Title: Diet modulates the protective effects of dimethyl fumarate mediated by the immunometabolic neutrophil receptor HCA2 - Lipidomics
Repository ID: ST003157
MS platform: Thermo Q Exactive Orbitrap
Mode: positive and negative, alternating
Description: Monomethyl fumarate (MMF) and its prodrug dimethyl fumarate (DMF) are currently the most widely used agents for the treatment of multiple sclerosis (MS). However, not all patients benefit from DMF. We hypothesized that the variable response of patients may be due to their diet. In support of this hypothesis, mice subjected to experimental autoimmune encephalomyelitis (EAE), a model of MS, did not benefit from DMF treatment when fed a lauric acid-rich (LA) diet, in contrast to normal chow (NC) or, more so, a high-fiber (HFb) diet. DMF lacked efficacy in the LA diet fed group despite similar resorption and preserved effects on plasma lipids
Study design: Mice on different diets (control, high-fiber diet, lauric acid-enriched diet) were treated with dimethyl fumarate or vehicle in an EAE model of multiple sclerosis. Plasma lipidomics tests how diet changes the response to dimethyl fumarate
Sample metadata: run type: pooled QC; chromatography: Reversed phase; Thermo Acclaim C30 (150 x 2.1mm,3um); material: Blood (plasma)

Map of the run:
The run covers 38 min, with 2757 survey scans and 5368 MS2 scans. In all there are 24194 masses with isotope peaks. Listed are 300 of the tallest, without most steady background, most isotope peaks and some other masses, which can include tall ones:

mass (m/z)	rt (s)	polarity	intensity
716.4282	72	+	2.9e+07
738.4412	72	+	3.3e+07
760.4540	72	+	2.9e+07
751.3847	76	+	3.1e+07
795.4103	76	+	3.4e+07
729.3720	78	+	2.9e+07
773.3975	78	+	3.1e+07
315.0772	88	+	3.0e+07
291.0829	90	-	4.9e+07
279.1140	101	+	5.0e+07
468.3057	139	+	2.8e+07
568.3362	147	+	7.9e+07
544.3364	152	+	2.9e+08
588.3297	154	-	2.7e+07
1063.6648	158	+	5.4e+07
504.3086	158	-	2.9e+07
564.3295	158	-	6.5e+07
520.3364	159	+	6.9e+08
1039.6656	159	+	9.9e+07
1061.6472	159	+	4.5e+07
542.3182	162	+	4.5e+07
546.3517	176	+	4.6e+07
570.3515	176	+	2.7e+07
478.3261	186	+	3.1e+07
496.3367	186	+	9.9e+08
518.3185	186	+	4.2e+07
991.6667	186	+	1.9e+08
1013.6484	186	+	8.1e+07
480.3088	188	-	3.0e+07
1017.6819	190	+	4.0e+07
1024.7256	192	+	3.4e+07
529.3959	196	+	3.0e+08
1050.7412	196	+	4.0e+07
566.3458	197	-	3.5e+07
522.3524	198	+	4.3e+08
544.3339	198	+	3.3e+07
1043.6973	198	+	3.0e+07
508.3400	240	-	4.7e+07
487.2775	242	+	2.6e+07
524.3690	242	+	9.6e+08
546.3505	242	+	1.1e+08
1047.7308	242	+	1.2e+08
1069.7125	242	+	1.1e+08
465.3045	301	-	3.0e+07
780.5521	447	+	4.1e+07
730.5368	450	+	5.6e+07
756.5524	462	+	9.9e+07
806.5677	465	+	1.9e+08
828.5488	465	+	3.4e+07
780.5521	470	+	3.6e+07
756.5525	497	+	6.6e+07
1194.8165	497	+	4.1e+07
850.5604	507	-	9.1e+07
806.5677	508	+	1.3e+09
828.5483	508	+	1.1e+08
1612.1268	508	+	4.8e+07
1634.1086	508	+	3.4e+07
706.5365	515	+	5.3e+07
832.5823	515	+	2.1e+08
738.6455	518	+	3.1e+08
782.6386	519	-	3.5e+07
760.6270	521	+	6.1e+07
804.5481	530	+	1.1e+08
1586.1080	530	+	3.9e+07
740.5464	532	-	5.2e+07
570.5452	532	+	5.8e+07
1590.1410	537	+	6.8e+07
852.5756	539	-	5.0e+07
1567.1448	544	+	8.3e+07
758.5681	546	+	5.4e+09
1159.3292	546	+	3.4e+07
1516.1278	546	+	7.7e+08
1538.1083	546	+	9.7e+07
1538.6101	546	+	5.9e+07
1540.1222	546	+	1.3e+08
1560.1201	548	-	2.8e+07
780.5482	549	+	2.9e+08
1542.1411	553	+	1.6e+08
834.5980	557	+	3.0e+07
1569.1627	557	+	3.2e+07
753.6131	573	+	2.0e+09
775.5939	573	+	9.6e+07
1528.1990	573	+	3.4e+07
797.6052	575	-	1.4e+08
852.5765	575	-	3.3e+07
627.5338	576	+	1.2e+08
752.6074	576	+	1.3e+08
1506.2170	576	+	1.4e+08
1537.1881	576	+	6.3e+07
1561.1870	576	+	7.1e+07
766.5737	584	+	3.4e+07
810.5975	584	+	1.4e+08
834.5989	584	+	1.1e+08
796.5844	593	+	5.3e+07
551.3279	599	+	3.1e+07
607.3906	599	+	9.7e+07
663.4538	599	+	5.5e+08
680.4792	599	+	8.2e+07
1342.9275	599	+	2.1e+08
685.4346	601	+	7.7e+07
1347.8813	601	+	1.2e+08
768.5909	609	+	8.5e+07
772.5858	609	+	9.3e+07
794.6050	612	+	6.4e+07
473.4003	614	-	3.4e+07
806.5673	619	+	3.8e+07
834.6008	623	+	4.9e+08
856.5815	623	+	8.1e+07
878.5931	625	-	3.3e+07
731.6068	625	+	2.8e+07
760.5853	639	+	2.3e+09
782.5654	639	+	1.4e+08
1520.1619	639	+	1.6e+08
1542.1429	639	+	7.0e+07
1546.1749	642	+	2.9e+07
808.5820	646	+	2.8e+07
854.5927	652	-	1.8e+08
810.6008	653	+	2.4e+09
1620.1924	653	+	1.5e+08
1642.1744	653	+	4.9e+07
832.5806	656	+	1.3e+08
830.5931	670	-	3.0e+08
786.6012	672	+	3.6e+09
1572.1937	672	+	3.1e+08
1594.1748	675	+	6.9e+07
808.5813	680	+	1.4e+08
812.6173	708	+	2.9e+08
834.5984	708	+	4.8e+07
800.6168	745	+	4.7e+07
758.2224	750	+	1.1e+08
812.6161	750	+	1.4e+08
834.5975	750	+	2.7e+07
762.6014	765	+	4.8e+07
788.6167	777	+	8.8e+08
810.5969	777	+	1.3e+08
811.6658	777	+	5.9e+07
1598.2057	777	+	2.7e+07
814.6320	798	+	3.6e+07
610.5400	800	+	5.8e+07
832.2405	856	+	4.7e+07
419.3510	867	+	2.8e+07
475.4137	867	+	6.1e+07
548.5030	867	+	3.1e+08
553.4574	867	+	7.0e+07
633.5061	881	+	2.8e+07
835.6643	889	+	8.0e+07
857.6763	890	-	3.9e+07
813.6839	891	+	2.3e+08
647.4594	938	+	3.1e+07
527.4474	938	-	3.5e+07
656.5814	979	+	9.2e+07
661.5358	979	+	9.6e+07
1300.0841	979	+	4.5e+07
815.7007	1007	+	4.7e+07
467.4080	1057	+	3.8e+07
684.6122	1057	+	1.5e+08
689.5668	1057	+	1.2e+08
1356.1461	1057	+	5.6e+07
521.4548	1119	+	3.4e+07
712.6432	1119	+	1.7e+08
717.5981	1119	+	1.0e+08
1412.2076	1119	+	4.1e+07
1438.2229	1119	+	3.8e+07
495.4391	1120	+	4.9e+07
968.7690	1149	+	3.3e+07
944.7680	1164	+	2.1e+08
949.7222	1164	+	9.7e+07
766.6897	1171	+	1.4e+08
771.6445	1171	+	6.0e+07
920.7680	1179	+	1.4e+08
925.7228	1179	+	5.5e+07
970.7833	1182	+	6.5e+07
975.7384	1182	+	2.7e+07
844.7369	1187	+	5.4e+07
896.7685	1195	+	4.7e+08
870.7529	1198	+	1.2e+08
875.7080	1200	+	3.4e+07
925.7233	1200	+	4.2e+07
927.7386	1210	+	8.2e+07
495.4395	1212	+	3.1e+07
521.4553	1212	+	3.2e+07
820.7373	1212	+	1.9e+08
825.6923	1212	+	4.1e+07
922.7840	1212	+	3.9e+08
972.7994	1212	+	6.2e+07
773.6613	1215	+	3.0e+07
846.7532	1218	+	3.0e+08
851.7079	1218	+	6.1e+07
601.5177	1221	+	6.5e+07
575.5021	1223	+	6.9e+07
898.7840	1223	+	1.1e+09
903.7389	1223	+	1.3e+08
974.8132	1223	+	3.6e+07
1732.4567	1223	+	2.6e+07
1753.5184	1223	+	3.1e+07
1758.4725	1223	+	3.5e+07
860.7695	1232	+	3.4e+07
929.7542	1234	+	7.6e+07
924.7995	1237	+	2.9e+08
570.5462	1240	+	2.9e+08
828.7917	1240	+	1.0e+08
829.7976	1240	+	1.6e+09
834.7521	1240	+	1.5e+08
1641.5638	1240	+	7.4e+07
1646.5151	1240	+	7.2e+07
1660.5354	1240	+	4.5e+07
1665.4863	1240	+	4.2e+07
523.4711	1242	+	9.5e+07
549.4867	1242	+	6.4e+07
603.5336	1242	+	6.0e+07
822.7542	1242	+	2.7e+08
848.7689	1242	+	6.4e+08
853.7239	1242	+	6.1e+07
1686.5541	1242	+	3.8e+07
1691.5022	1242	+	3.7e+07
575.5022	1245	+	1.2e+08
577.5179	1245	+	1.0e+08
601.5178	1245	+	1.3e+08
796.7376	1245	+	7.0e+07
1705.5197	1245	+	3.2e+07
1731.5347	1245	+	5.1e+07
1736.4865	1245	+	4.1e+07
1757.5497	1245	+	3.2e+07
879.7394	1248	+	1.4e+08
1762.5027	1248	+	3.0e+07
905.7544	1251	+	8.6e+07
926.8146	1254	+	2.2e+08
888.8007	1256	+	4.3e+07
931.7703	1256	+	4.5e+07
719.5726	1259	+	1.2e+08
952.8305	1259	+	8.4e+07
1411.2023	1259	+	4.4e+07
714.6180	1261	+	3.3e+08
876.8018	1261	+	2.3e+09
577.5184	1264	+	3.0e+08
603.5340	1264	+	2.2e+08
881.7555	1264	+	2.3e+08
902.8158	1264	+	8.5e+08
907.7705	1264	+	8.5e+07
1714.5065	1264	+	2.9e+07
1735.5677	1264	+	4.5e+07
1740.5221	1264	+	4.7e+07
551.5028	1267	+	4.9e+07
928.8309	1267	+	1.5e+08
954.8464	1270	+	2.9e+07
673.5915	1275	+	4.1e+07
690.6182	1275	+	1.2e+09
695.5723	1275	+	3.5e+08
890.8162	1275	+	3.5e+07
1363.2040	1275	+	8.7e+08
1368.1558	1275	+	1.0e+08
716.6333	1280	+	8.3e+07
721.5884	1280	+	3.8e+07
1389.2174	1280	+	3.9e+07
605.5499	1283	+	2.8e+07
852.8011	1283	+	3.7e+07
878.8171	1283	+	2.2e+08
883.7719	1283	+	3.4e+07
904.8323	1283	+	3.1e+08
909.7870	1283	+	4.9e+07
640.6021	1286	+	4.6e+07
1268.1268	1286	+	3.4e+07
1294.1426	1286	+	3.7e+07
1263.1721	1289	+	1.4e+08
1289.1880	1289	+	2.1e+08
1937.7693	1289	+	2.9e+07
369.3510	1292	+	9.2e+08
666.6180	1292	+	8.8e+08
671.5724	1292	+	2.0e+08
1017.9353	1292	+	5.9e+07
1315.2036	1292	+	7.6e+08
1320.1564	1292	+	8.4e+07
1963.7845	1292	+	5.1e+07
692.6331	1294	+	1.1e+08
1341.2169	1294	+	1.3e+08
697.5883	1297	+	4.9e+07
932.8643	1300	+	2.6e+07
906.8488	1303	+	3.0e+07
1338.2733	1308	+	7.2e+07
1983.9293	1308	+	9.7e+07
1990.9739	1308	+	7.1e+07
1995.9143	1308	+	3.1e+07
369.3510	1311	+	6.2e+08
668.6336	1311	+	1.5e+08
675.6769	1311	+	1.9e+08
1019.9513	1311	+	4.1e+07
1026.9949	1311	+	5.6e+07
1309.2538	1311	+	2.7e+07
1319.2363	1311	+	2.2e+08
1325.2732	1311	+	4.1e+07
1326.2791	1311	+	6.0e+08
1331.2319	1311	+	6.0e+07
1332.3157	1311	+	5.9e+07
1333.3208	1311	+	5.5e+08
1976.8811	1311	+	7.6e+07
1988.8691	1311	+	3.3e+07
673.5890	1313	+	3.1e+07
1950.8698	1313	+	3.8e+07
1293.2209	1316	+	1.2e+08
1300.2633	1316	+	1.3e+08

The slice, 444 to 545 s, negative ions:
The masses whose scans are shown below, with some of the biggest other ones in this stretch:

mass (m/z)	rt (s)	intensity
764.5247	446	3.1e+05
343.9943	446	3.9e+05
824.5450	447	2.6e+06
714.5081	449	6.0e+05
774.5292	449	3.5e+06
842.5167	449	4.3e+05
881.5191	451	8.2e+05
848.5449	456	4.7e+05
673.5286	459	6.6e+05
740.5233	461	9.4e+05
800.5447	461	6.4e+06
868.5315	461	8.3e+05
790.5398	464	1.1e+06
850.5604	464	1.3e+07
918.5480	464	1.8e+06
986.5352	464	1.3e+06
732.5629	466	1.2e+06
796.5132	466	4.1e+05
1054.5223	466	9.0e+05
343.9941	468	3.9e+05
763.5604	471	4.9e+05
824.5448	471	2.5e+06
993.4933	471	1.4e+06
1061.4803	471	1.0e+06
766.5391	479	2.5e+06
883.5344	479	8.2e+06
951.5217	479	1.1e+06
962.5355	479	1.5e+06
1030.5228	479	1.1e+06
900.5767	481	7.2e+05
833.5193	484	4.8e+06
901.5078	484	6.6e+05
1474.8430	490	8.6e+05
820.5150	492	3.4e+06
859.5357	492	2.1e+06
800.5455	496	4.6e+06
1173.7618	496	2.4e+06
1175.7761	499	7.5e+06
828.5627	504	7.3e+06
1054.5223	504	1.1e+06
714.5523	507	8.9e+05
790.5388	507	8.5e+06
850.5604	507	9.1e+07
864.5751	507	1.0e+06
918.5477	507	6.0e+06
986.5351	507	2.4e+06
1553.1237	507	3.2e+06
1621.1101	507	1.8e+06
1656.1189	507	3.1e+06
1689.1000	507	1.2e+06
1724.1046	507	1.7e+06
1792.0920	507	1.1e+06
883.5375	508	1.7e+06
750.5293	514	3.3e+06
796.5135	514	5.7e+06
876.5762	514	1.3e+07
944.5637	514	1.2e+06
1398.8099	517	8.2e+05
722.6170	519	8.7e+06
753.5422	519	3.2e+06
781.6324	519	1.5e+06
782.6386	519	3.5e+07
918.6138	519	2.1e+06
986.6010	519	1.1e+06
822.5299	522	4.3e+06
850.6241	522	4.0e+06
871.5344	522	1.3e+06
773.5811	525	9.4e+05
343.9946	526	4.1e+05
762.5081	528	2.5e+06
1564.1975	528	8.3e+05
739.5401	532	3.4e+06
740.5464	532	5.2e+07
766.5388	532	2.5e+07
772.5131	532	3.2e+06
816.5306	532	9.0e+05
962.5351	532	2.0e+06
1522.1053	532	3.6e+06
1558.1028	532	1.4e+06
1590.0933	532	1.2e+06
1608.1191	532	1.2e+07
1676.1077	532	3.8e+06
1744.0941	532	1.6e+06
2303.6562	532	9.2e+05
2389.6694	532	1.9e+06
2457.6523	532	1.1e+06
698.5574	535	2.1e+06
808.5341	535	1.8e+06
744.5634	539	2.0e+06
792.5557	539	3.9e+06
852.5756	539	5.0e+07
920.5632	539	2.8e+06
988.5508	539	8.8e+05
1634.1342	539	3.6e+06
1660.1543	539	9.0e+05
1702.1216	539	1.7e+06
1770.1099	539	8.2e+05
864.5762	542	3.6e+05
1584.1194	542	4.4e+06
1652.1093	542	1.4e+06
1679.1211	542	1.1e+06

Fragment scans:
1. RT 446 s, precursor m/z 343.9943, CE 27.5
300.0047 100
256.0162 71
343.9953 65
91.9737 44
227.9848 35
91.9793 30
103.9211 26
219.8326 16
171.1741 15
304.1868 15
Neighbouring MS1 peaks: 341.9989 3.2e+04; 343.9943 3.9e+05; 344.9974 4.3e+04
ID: Losses from the precursor: CO2 to 300.0047.

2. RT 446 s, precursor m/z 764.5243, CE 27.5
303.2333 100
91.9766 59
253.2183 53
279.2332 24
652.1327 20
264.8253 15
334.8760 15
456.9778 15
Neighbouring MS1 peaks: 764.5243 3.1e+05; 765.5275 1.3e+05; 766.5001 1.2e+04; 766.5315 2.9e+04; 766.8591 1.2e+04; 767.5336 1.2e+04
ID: Likely formula C43H76NO8P ([M-H]-, ion C43H75NO8P-). Likely class: Glycerophospholipids.
Peak formulas, by exact mass: 253.2183 = C16H29O2- | 279.2332 = C18H31O2- | 303.2333 = C20H31O2-

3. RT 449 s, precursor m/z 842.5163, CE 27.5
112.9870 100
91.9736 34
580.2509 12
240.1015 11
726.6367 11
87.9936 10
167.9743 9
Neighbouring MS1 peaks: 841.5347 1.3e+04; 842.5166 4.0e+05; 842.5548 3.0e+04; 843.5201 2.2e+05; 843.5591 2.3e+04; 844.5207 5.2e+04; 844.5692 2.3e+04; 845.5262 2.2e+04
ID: Ion formula C42H78NNaO12P-; adduct and structure open. This ion alone may not settle the call.
Peak formulas, by exact mass: 112.9870 = C2H2NaO4-

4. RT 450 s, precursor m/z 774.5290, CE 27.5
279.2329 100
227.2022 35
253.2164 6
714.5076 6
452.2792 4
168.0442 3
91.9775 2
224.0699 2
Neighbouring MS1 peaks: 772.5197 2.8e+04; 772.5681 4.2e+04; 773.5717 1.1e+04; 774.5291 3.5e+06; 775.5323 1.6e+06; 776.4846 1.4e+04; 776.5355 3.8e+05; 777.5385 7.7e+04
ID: The fragments point to phosphatidylcholine: PC 14:0_18:2, C40H76NO8P, [M+HCOO]-.
Peak formulas, by exact mass: 227.2022 = C14H27O2- | 253.2164 = C16H29O2- | 279.2329 = C18H31O2- | 452.2792 = C21H43NO7P- | 714.5076 = C39H73NO8P-

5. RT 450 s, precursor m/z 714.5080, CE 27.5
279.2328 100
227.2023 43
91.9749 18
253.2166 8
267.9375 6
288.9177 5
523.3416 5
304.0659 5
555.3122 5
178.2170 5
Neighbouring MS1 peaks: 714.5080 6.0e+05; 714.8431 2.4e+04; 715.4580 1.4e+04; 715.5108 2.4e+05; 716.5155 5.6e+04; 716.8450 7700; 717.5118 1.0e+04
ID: Likely formula C39H74NO8P ([M-H]-, ion C39H73NO8P-). Likely class: Glycerophospholipids.
Chance of each structure for C39H74NO8P [M-H]-: 26% CCCCCC=CCC=CCCCCCCCC(=O)OC(COC(=O)CCCCCCCCCCCCC)COP(=O)(O)OCCN(C)C | 22% CCCCCC=CCC=CCCCCCCCC(=O)OCC(COP(=O)(O)OCCN(C)C)OC(=O)CCCCCCCCCCCCC | 52% not listed
Peak formulas, by exact mass: 227.2023 = C14H27O2- | 253.2166 = C16H29O2- | 279.2328 = C18H31O2- | 523.3416 = C26H52O8P-

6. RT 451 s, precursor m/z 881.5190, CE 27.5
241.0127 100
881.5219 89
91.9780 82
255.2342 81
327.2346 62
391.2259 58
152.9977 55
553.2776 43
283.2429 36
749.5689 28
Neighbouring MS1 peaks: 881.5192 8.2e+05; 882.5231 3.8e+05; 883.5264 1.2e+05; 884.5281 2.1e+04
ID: Fragments are those of a phosphatidylinositol. Mass fits PI 16:0_22:6, C47H79O13P, as [M-H]-.
Peak formulas, by exact mass: 241.0127 = C6H10O8P- | 255.2342 = C16H31O2- | 283.2429 = C21H31- | 327.2346 = C22H31O2- | 391.2259 = C19H36O6P- | 553.2776 = C25H46O11P- | 881.5219 = C47H78O13P- precursor

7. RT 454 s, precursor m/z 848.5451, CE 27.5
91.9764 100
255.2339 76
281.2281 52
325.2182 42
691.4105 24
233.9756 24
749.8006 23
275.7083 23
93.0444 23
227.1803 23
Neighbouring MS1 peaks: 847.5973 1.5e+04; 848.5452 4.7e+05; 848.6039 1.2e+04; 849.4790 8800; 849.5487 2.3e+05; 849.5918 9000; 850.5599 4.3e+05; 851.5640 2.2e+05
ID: Likely the lipid PE O-40:8;O (C45H76NO8P, [M+CH3COO]-).
Peak formulas, by exact mass: 227.1803 = C17H23- | 255.2339 = C16H31O2-

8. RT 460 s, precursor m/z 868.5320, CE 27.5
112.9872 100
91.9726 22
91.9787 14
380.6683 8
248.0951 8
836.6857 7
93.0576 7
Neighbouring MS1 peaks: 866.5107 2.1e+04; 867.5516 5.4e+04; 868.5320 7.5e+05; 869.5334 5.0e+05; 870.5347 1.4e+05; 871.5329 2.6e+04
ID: Ion formula C44H80NNaO12P-; adduct and structure open. This ion alone may not settle the call.

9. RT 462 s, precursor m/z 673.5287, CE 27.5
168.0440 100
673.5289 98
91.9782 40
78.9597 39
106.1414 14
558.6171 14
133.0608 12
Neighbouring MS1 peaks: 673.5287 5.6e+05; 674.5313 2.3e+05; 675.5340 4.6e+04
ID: Likely formula C37H75N2O6P ([M-H]-, ion C37H74N2O6P-).
Peak formulas, by exact mass: 78.9597 = O3P- | 168.0440 = C4H11NO4P- | 673.5289 = C37H74N2O6P- precursor

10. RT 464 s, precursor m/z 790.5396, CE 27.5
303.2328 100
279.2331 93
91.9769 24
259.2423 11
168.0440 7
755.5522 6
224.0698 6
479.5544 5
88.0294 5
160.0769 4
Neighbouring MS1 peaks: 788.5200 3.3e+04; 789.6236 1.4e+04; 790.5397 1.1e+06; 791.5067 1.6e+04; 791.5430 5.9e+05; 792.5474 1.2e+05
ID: Likely formula C45H78NO8P ([M-H]-, ion C45H77NO8P-). Likely class: Glycerophospholipids.
Peak formulas, by exact mass: 160.0769 = C10H10NO- | 168.0440 = C4H11NO4P- | 224.0698 = C7H15NO5P- | 259.2423 = C19H31- | 279.2331 = C18H31O2- | 303.2328 = C20H31O2- | 479.5544 = C34H71-

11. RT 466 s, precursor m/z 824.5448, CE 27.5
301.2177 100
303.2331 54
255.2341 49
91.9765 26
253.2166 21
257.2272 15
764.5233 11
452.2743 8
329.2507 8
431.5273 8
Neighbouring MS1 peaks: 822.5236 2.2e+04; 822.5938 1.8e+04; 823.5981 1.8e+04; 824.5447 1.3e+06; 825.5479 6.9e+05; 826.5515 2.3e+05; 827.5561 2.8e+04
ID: [M+HCOO]- of PC 36:5, C44H78NO8P (rule-based lipid annotation).
Peak formulas, by exact mass: 253.2166 = C16H29O2- | 255.2341 = C16H31O2- | 257.2272 = C19H29- | 301.2177 = C20H29O2- | 303.2331 = C20H31O2- | 329.2507 = C22H33O2- | 764.5233 = C43H75NO8P-

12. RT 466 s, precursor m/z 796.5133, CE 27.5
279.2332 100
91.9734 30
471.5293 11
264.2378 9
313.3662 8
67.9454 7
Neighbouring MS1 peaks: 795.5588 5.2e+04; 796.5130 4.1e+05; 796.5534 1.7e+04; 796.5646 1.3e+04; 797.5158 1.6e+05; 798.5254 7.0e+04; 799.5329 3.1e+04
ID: Tentatively the lipid PE 38:5;O2 (C43H76NO10P, [M-H]-).
Peak formulas, by exact mass: 279.2332 = C18H31O2-

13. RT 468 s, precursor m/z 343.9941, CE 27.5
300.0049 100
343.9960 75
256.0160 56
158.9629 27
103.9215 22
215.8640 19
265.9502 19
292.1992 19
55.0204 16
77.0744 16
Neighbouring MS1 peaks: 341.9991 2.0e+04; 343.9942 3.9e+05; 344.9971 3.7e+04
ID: Losses from the precursor: CO2 to 300.0049, C6H6 to 265.9502.

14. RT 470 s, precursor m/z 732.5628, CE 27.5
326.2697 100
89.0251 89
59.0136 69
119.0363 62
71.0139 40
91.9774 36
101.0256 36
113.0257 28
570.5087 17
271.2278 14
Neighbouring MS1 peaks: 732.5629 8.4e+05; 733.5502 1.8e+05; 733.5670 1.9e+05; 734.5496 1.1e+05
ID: Likely the lipid HexCer 34:0;O4 (C40H79NO10, [M-H]-).
Peak formulas, by exact mass: 59.0136 = C2H3O2- | 71.0139 = C3H3O2- | 89.0251 = C3H5O3- | 101.0256 = C4H5O3- | 113.0257 = C5H5O3- | 119.0363 = C4H7O4- | 271.2278 = C16H31O3- | 326.2697 = C19H36NO3- | 570.5087 = C34H68NO5-

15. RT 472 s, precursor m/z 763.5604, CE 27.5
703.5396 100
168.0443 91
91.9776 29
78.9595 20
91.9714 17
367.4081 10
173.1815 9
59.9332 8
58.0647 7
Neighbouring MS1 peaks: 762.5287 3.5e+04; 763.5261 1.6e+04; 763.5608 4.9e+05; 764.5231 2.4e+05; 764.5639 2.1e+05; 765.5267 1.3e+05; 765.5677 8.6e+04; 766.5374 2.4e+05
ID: Likely formula C39H79N2O7P ([M+HCOO]-, ion C40H80N2O9P-).
Peak formulas, by exact mass: 78.9595 = O3P- | 168.0443 = C4H11NO4P- | 367.4081 = C24H51N2- | 703.5396 = C38H76N2O7P-

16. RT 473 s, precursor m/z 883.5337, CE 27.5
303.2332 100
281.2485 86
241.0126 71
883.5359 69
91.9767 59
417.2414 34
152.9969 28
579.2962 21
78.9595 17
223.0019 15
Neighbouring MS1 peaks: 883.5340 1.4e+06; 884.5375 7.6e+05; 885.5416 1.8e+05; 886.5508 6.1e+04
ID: Lipid: PI 18:1_20:4 (C47H81O13P, [M-H]-).
Peak formulas, by exact mass: 78.9595 = O3P- | 152.9969 = C3H6O5P- | 223.0019 = C6H8O7P- | 241.0126 = C6H10O8P- | 281.2485 = C18H33O2- | 303.2332 = C20H31O2- | 417.2414 = C21H38O6P- | 579.2962 = C27H48O11P- | 883.5359 = C47H80O13P- precursor

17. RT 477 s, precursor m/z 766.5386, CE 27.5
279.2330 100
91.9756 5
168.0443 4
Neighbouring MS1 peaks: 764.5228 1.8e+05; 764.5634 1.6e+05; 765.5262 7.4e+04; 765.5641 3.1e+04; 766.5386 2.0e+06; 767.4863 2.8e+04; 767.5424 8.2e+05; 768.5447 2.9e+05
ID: Likely formula C43H78NO8P ([M-H]-, ion C43H77NO8P-). Likely class: Glycerophospholipids.
Chance of each structure: 20% CCCCCC=CCC=CCCCCCCCC(=O)OCC(COP(=O)(O)OCCN(C)C)OC(=O)CCCCCCCC=CCC=CCCCCC as [M-H]- | 4% CCCCCC=CCC=CCCCCCCCC(=O)OCC(OC(=O)CCCCCCCC=CCC=CCCCCC)OP(=O)(O)OCC[N+](C)(C)C as [M-H]- | 76% not listed
Peak formulas, by exact mass: 279.2330 = C18H31O2-

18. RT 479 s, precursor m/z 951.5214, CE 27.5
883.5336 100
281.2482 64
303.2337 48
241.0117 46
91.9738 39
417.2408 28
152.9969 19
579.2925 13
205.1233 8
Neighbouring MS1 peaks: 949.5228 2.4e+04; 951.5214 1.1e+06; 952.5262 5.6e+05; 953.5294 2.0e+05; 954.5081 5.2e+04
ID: Appears at about the same time as scan 16, and the two masses fit one molecule, C47H81O13P, as [M-H]- there and [M-H+HCOONa]- here. [M-H+HCOONa]- of PI 38:5, C47H81O13P. This ion alone may not settle the call.

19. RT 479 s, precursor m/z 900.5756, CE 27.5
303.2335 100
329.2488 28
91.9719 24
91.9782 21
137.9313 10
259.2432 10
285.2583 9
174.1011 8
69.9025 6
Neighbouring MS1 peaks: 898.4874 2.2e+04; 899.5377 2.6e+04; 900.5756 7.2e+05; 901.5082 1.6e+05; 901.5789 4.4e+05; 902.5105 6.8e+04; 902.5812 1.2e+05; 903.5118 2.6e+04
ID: Likely formula C50H82NO8P ([M+HCOO]-, ion C51H83NO10P-). Likely class: Glycerophospholipids.
Peak formulas, by exact mass: 259.2432 = C19H31- | 285.2583 = C21H33- | 303.2335 = C20H31O2- | 329.2488 = C22H33O2-

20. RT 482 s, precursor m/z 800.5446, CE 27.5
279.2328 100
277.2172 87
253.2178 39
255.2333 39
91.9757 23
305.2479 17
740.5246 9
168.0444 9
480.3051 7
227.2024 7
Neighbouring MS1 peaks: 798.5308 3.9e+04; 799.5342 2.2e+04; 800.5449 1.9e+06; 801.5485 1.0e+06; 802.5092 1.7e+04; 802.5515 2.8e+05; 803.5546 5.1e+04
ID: [M+HCOO]- of PC 34:3, C42H78NO8P (rule-based lipid annotation). Only the total of carbons and double bonds is known.
Peak formulas, by exact mass: 168.0444 = C4H11NO4P- | 227.2024 = C14H27O2- | 253.2178 = C16H29O2- | 255.2333 = C16H31O2- | 277.2172 = C18H29O2- | 279.2328 = C18H31O2- | 305.2479 = C20H33O2- | 740.5246 = C41H75NO8P-

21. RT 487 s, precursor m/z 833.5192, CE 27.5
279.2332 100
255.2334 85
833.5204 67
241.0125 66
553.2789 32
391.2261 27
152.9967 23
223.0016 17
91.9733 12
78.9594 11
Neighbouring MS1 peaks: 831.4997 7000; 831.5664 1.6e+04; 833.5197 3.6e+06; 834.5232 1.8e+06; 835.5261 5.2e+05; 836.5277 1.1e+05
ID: Lipid: PI 16:0_18:2 (C43H79O13P, [M-H]-). Chain lengths come from the fragments; sn-positions and double-bond positions are open.
Peak formulas, by exact mass: 78.9594 = O3P- | 152.9967 = C3H6O5P- | 223.0016 = C6H8O7P- | 241.0125 = C6H10O8P- | 255.2334 = C16H31O2- | 279.2332 = C18H31O2- | 553.2789 = C25H46O11P- | 833.5204 = C43H78O13P- precursor

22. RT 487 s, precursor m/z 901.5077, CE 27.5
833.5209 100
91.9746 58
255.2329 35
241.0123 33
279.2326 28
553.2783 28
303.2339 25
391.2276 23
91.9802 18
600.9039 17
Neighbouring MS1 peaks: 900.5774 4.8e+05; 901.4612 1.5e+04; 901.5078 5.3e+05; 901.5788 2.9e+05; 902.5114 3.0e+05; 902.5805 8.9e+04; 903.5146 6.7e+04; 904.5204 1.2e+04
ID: Appears at about the same time as scan 21, and together they fit one molecule, C43H79O13P, as [M-H]- there and [M-H+HCOONa]- here. [M-H+HCOONa]- of PI 34:2, C43H79O13P. This ion alone may not settle the call.
Peak formulas, by exact mass: 255.2329 = C16H31O2-

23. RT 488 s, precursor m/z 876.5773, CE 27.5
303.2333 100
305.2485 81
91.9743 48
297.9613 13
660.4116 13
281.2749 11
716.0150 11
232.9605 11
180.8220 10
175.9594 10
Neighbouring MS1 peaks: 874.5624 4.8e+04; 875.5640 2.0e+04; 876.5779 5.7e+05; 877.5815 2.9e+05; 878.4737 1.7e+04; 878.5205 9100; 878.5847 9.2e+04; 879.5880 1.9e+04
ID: Likely formula C48H82NO8P ([M+HCOO]-, ion C49H83NO10P-). Likely class: Glycerophospholipids.
Peak formulas, by exact mass: 303.2333 = C20H31O2- | 305.2485 = C20H33O2-

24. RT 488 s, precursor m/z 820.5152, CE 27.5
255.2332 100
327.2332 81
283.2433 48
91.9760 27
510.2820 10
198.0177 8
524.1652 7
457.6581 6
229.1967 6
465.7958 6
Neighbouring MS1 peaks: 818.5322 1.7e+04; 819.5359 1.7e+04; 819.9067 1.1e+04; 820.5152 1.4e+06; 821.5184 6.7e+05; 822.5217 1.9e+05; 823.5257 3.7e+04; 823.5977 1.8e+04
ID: Likely formula C45H76NO10P ([M-H]-, ion C45H75NO10P-). Likely class: Glycerophospholipids.
Peak formulas, by exact mass: 198.0177 = C4H9NO6P- | 229.1967 = C17H25- | 255.2332 = C16H31O2- | 283.2433 = C21H31- | 510.2820 = C23H45NO9P-

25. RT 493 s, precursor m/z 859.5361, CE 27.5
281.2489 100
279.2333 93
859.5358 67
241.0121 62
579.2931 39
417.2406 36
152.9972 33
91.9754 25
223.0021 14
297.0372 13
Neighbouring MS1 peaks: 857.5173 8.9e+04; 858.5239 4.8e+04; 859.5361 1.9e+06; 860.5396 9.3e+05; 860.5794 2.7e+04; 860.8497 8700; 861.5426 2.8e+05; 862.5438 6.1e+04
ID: [M-H]- of PI 18:1_18:2, C45H81O13P (rule-based lipid annotation).
Peak formulas, by exact mass: 152.9972 = C3H6O5P- | 223.0021 = C6H8O7P- | 241.0121 = C6H10O8P- | 279.2333 = C18H31O2- | 281.2489 = C18H33O2- | 417.2406 = C21H38O6P- | 579.2931 = C27H48O11P- | 859.5358 = C45H80O13P- precursor

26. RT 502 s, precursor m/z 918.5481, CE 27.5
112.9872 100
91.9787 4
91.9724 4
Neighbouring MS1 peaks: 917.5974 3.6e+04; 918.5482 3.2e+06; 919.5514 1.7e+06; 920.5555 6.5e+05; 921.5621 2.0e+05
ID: Ion formula C48H82NNaO12P-; adduct and structure open. This ion alone may not settle the call.

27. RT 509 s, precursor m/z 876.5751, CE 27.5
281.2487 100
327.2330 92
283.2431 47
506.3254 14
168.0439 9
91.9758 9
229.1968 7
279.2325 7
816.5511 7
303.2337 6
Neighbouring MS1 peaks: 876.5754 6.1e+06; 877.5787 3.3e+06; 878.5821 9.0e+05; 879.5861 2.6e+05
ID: The fragments point to phosphatidylcholine: PC 18:1_22:6, C48H82NO8P, [M+HCOO]-. Double-bond positions are not determined.
Peak formulas, by exact mass: 168.0439 = C4H11NO4P- | 229.1968 = C17H25- | 279.2325 = C18H31O2- | 281.2487 = C18H33O2- | 283.2431 = C21H31- | 303.2337 = C20H31O2- | 816.5511 = C47H79NO8P-

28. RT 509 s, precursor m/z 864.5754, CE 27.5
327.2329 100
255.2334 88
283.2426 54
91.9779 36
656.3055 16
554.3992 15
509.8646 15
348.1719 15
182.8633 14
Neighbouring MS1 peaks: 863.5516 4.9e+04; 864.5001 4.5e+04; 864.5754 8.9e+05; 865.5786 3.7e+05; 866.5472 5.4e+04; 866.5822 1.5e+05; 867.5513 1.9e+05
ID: Tentative composition C48H83NO10P-.
Peak formulas, by exact mass: 255.2334 = C16H31O2- | 283.2426 = C21H31- | 554.3992 = C31H57NO5P-

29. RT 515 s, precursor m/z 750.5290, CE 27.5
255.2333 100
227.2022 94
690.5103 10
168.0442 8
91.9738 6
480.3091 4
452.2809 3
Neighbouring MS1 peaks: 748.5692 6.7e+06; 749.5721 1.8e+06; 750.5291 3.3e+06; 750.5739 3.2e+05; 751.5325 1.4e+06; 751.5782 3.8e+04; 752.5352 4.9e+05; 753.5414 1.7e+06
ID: Lipid: PC 14:0_16:0 (C38H76NO8P, [M+HCOO]-).
Peak formulas, by exact mass: 168.0442 = C4H11NO4P- | 227.2022 = C14H27O2- | 255.2333 = C16H31O2- | 480.3091 = C23H47NO7P- | 690.5103 = C37H73NO8P-

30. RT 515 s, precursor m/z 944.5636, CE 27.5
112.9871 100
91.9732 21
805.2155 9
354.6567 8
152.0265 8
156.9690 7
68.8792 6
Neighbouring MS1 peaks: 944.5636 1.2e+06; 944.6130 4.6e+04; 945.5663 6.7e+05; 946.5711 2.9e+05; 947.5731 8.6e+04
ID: Elutes with scan 27, and together they fit one molecule, C48H82NO8P, as [M+HCOO]- there and [M+HCOO+HCOONa]- here. So this ion is probably C50H84NNaO12P-.
Peak formulas, by exact mass: 112.9871 = C2H2NaO4-

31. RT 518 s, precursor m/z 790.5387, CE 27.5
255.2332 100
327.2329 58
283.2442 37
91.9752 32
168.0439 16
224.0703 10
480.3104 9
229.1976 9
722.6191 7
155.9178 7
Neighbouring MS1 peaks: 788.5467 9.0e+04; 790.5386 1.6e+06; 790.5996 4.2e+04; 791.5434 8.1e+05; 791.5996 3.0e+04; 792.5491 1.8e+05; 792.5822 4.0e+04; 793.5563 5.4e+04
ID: Likely formula C45H78NO8P ([M-H]-, ion C45H77NO8P-). Likely class: Glycerophospholipids.
Chance of each structure for C45H78NO8P [M-H]-: 22% PE-NMe2(16:0/22:6(4Z,7Z,10Z,13Z,16Z,19Z)), CCC=CCC=CCC=CCC=CCC=CCC=CCCC(=O)OC(COC(=O)CCCCCCCCCCCCCCC)COP(=O)(O)OCCN(C)C | 17% PE-NMe2(22:6(4Z,7Z,10Z,13Z,16Z,19Z)/16:0), CCC=CCC=CCC=CCC=CCC=CCC=CCCC(=O)OCC(COP(=O)(O)OCCN(C)C)OC(=O)CCCCCCCCCCCCCCC | 61% not listed
Peak formulas, by exact mass: 168.0439 = C4H11NO4P- | 224.0703 = C7H15NO5P- | 229.1976 = C17H25- | 255.2332 = C16H31O2- | 283.2442 = C21H31-

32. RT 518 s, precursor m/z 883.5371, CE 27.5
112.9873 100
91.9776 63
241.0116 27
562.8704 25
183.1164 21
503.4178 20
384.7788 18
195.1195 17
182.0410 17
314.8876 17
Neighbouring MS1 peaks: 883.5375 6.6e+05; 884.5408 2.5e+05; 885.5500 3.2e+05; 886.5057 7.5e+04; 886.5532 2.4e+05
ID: Likely formula C47H81O13P ([M-H]-, ion C47H80O13P-). Likely class: Glycerophospholipids. A better scan would help confirm this.
Peak formulas, by exact mass: 112.9873 = C4HO4- | 183.1164 = C7H20O3P- | 195.1195 = C15H15- | 241.0116 = C6H10O8P-

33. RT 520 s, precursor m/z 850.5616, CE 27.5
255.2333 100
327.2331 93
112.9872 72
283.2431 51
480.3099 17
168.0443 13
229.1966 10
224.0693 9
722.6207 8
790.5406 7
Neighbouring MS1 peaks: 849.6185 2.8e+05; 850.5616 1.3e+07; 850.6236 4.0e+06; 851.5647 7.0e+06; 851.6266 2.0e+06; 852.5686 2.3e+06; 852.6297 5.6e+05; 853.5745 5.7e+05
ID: Comes out with scan 28, and the two masses fit one molecule, C46H80NO8P, as [M+CH3COO]- there and [M+HCOO]- here. Level 3: PC 16:0_22:6 | C46H80NO8P | [M+HCOO]-.
Peak formulas, by exact mass: 112.9872 = C4HO4- | 168.0443 = C4H11NO4P- | 224.0693 = C7H15NO5P- | 229.1966 = C17H25- | 255.2333 = C16H31O2- | 283.2431 = C21H31- | 790.5406 = C45H77NO8P-

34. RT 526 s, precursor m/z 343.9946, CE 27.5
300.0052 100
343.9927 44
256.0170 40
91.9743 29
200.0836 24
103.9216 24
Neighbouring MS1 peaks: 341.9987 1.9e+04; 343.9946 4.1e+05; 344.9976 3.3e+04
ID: Losses from the precursor: CO2 to 300.0052. Tentative formulas, best first: C8H12NO10P2-, score 0.42.

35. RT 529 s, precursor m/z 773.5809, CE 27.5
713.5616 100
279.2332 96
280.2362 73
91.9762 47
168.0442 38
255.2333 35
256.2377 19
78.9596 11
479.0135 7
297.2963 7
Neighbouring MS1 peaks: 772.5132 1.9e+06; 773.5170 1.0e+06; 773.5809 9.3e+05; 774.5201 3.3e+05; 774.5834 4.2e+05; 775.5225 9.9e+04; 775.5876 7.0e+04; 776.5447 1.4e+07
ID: [M+HCOO]- of SM 36:2;O2, C41H81N2O6P.
Peak formulas, by exact mass: 78.9596 = O3P- | 168.0442 = C4H11NO4P- | 255.2333 = C16H31O2- | 279.2332 = C18H31O2- | 713.5616 = C40H78N2O6P-

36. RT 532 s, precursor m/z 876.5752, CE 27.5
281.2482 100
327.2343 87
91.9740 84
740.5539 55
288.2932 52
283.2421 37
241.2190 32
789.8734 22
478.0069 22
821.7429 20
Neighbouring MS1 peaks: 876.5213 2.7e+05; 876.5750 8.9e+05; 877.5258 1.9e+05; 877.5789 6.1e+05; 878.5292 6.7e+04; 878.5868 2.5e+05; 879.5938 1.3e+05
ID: Ion formula C49H83NO10P-; adduct and structure open. Likely class: Glycerophospholipids.
Peak formulas, by exact mass: 241.2190 = C15H29O2- | 281.2482 = C18H33O2- | 283.2421 = C21H31- | 288.2932 = C17H38NO2- | 327.2343 = C22H31O2-

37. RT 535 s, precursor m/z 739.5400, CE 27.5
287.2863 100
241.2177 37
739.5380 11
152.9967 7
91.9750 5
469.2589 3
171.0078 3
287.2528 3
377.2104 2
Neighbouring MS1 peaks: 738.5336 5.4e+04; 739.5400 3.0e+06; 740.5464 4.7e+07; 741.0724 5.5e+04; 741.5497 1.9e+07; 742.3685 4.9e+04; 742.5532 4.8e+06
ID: Unassigned.

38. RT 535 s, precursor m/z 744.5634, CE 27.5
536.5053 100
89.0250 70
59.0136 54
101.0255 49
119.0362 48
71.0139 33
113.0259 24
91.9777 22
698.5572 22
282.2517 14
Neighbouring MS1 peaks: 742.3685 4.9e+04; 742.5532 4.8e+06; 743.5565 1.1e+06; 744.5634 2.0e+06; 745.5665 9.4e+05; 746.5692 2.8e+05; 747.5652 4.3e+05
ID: Ion formula C41H78NO10-; adduct and structure open.
Peak formulas, by exact mass: 59.0136 = C2H3O2- | 71.0139 = C3H3O2- | 89.0250 = C3H5O3- | 101.0255 = C4H5O3- | 113.0259 = C5H5O3- | 119.0362 = C4H7O4- | 536.5053 = C34H66NO3- | 698.5572 = C40H76NO8-

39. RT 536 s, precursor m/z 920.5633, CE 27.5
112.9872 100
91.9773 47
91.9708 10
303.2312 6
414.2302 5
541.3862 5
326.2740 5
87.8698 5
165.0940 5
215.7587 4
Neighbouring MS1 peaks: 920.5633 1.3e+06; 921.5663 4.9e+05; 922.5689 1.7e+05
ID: Ion formula C48H84NNaO12P-; adduct and structure open. This ion alone may not settle the call.
Peak formulas, by exact mass: 303.2312 = C18H32NaO2-

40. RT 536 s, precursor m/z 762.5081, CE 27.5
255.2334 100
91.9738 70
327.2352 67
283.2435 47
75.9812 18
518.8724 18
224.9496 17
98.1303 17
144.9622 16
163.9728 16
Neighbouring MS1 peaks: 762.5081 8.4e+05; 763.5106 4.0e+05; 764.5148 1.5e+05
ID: Likely the lipid PE 38:6 (C43H74NO8P, [M-H]-).
Peak formulas, by exact mass: 255.2334 = C16H31O2- | 283.2435 = C21H31- | 327.2352 = C22H31O2-

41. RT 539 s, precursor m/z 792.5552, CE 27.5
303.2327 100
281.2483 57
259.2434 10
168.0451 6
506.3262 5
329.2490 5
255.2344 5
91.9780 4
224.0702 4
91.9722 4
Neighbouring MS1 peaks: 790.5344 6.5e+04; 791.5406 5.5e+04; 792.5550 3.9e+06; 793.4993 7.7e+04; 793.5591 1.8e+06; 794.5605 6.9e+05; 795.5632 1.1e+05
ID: Likely formula C45H80NO8P ([M-H]-, ion C45H79NO8P-). Likely class: Glycerophospholipids.
Chance of each structure for C45H80NO8P [M-H]-: 24% PE-NMe2(18:1(9Z)/20:4(5Z,8Z,11Z,14Z)), CCCCCC=CCC=CCC=CCC=CCCCC(=O)OC(COC(=O)CCCCCCCC=CCCCCCCCC)COP(=O)(O)OCCN(C)C | 14% PE-NMe2(20:4(5Z,8Z,11Z,14Z)/18:1(9Z)), CCCCCC=CCC=CCC=CCC=CCCCC(=O)OCC(COP(=O)(O)OCCN(C)C)OC(=O)CCCCCCCC=CCCCCCCCC | 62% not listed
Peak formulas, by exact mass: 168.0451 = C11H6NO- | 255.2344 = C16H31O2- | 259.2434 = C19H31- | 281.2483 = C18H33O2- | 303.2327 = C20H31O2- | 329.2490 = C22H33O2- | 506.3262 = C25H49NO7P-

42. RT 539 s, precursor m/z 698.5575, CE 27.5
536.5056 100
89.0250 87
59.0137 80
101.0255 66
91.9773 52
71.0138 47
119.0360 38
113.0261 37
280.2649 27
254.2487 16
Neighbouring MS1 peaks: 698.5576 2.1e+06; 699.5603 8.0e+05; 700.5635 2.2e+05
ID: Ion formula C40H76NO8-; adduct and structure open. Likely class: Sphingolipids.
Peak formulas, by exact mass: 59.0137 = C2H3O2- | 71.0138 = C3H3O2- | 89.0250 = C3H5O3- | 101.0255 = C4H5O3- | 119.0360 = C4H7O4- | 254.2487 = C16H32NO- | 280.2649 = C18H34NO- | 536.5056 = C34H66NO3-

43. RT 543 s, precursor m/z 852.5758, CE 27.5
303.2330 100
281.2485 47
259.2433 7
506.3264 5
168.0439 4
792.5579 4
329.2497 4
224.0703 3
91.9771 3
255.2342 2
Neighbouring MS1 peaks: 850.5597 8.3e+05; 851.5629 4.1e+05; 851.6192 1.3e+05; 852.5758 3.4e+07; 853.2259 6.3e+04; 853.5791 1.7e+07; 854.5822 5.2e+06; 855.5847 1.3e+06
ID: PC 18:1_20:4, C46H82NO8P, [M+HCOO]-; phosphatidylcholine by its class-specific fragments.
Peak formulas, by exact mass: 168.0439 = C4H11NO4P- | 259.2433 = C19H31- | 281.2485 = C18H33O2- | 303.2330 = C20H31O2- | 506.3264 = C25H49NO7P-

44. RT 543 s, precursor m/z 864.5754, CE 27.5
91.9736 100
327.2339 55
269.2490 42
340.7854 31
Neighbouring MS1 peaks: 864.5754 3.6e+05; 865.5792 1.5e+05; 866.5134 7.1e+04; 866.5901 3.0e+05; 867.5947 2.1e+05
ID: Tentative composition C48H83NO10P-. Much of the strong signal is not assigned to this ion.

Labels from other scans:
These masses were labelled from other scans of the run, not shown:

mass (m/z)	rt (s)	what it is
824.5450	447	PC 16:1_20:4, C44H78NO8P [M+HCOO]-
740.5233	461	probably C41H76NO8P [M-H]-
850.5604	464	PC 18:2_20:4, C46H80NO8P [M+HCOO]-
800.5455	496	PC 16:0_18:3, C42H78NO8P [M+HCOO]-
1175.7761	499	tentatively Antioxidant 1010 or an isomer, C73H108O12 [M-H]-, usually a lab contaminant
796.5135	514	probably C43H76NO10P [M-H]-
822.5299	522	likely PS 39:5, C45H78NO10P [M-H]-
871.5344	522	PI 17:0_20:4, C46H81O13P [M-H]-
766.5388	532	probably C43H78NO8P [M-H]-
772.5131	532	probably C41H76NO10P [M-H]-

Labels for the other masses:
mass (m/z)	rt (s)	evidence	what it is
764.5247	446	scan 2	probably C43H76NO8P [M-H]-
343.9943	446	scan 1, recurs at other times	unknown (perhaps background, or a peak's tail)
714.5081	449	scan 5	probably C39H74NO8P [M-H]-
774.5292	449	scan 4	PC 14:0_18:2, C40H76NO8P [M+HCOO]-
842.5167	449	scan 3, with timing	probably [M+HCOO+HCOONa]- of the molecule that gives 774.5292 (PC 14:0_18:2)
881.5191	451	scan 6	PI 16:0_22:6, C47H79O13P [M-H]-
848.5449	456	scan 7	likely PE O-40:8;O, C45H76NO8P [M+CH3COO]-
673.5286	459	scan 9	probably C37H75N2O6P [M-H]-
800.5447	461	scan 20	PC 34:3, C42H78NO8P [M+HCOO]-
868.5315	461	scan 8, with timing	probably [M+HCOO+HCOONa]- of the molecule that gives 800.5447 (PC 34:3)
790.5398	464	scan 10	probably C45H78NO8P [M-H]-
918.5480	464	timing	probably [M+HCOO+HCOONa]- of the molecule that gives 850.5604 (PC 18:2_20:4)
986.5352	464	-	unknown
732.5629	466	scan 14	likely HexCer 34:0;O4, C40H79NO10 [M-H]-
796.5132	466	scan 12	tentatively PE 38:5;O2, C43H76NO10P [M-H]-
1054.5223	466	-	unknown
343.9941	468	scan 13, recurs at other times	unknown (perhaps background, or a peak's tail)
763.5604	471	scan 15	probably C39H79N2O7P [M+HCOO]-
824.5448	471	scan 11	PC 36:5, C44H78NO8P [M+HCOO]-
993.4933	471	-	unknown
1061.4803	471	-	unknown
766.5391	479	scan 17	probably C43H78NO8P [M-H]-
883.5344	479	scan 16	PI 18:1_20:4, C47H81O13P [M-H]-
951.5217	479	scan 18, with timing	probably [M-H+HCOONa]- of the molecule that gives 883.5344 (PI 18:1_20:4)
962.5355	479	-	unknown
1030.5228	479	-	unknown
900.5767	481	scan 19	probably C50H82NO8P [M+HCOO]-
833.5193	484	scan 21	PI 16:0_18:2, C43H79O13P [M-H]-
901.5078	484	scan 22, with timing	probably [M-H+HCOONa]- of the molecule that gives 833.5193 (PI 16:0_18:2)
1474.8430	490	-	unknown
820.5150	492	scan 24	probably C45H76NO10P [M-H]-
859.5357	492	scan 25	PI 18:1_18:2, C45H81O13P [M-H]-
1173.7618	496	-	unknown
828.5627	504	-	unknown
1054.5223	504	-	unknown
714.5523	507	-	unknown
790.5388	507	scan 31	probably C45H78NO8P [M-H]-
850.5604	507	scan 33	PC 16:0_22:6, C46H80NO8P [M+HCOO]-
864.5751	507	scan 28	tentatively C48H83NO10P-
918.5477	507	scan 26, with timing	probably [M+HCOO+HCOONa]- of the molecule that gives 850.5604 (PC 16:0_22:6)
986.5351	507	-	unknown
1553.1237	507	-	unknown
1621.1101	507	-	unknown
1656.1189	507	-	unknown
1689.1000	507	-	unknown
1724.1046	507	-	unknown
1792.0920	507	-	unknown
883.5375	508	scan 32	probably C47H81O13P [M-H]-
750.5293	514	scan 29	PC 14:0_16:0, C38H76NO8P [M+HCOO]-
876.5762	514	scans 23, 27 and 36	PC 18:1_22:6, C48H82NO8P [M+HCOO]-
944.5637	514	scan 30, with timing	probably [M+HCOO+HCOONa]- of the molecule that gives 876.5762 (PC 18:1_22:6)
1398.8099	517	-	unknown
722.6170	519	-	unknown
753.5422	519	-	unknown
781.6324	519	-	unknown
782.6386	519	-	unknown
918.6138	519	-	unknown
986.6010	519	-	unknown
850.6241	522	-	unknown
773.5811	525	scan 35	SM 36:2;O2, C41H81N2O6P [M+HCOO]-
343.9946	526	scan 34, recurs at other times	unknown (perhaps background, or a peak's tail)
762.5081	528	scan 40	likely PE 38:6, C43H74NO8P [M-H]-
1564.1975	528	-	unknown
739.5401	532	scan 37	unknown
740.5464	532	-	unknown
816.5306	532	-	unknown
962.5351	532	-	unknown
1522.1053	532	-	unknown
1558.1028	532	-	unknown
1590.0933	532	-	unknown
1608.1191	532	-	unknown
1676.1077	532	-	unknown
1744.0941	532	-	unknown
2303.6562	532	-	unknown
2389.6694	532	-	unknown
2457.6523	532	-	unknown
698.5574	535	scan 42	C40H76NO8-
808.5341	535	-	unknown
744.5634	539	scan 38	C41H78NO10-
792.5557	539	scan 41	probably C45H80NO8P [M-H]-
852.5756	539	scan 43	PC 18:1_20:4, C46H82NO8P [M+HCOO]-
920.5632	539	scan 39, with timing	probably [M+HCOO+HCOONa]- of the molecule that gives 852.5756 (PC 18:1_20:4)
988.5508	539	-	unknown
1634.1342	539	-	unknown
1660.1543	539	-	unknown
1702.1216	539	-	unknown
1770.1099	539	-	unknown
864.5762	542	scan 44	tentatively C48H83NO10P- (the spectrum may be mixed)
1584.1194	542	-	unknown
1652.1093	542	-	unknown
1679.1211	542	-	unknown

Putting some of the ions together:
- At 449 s, 2 masses probably come from one molecule, PC 14:0_18:2 (C40H76NO8P): 774.5292 [M+HCOO]- and 842.5167 [M+HCOO+HCOONa]-.
- At 461 s, 2 masses probably come from one molecule, PC 34:3 (C42H78NO8P): 800.5447 [M+HCOO]- and 868.5315 [M+HCOO+HCOONa]-.
- At 464 s, 2 masses probably come from one molecule, PC 18:2_20:4 (C46H80NO8P): 850.5604 [M+HCOO]- and 918.5480 [M+HCOO+HCOONa]-.
- At 479 s, 2 masses probably come from one molecule, PI 18:1_20:4 (C47H81O13P): 883.5344 [M-H]- and 951.5217 [M-H+HCOONa]-.
- At 484 s, 2 masses probably come from one molecule, PI 16:0_18:2 (C43H79O13P): 833.5193 [M-H]- and 901.5078 [M-H+HCOONa]-.
- At 507 s, 2 masses probably come from one molecule, PC 16:0_22:6 (C46H80NO8P): 850.5604 [M+HCOO]- and 918.5477 [M+HCOO+HCOONa]-.
- At 514 s, 2 masses probably come from one molecule, PC 18:1_22:6 (C48H82NO8P): 876.5762 [M+HCOO]- and 944.5637 [M+HCOO+HCOONa]-.
- At 539 s, 2 masses probably come from one molecule, PC 18:1_20:4 (C46H82NO8P): 852.5756 [M+HCOO]- and 920.5632 [M+HCOO+HCOONa]-.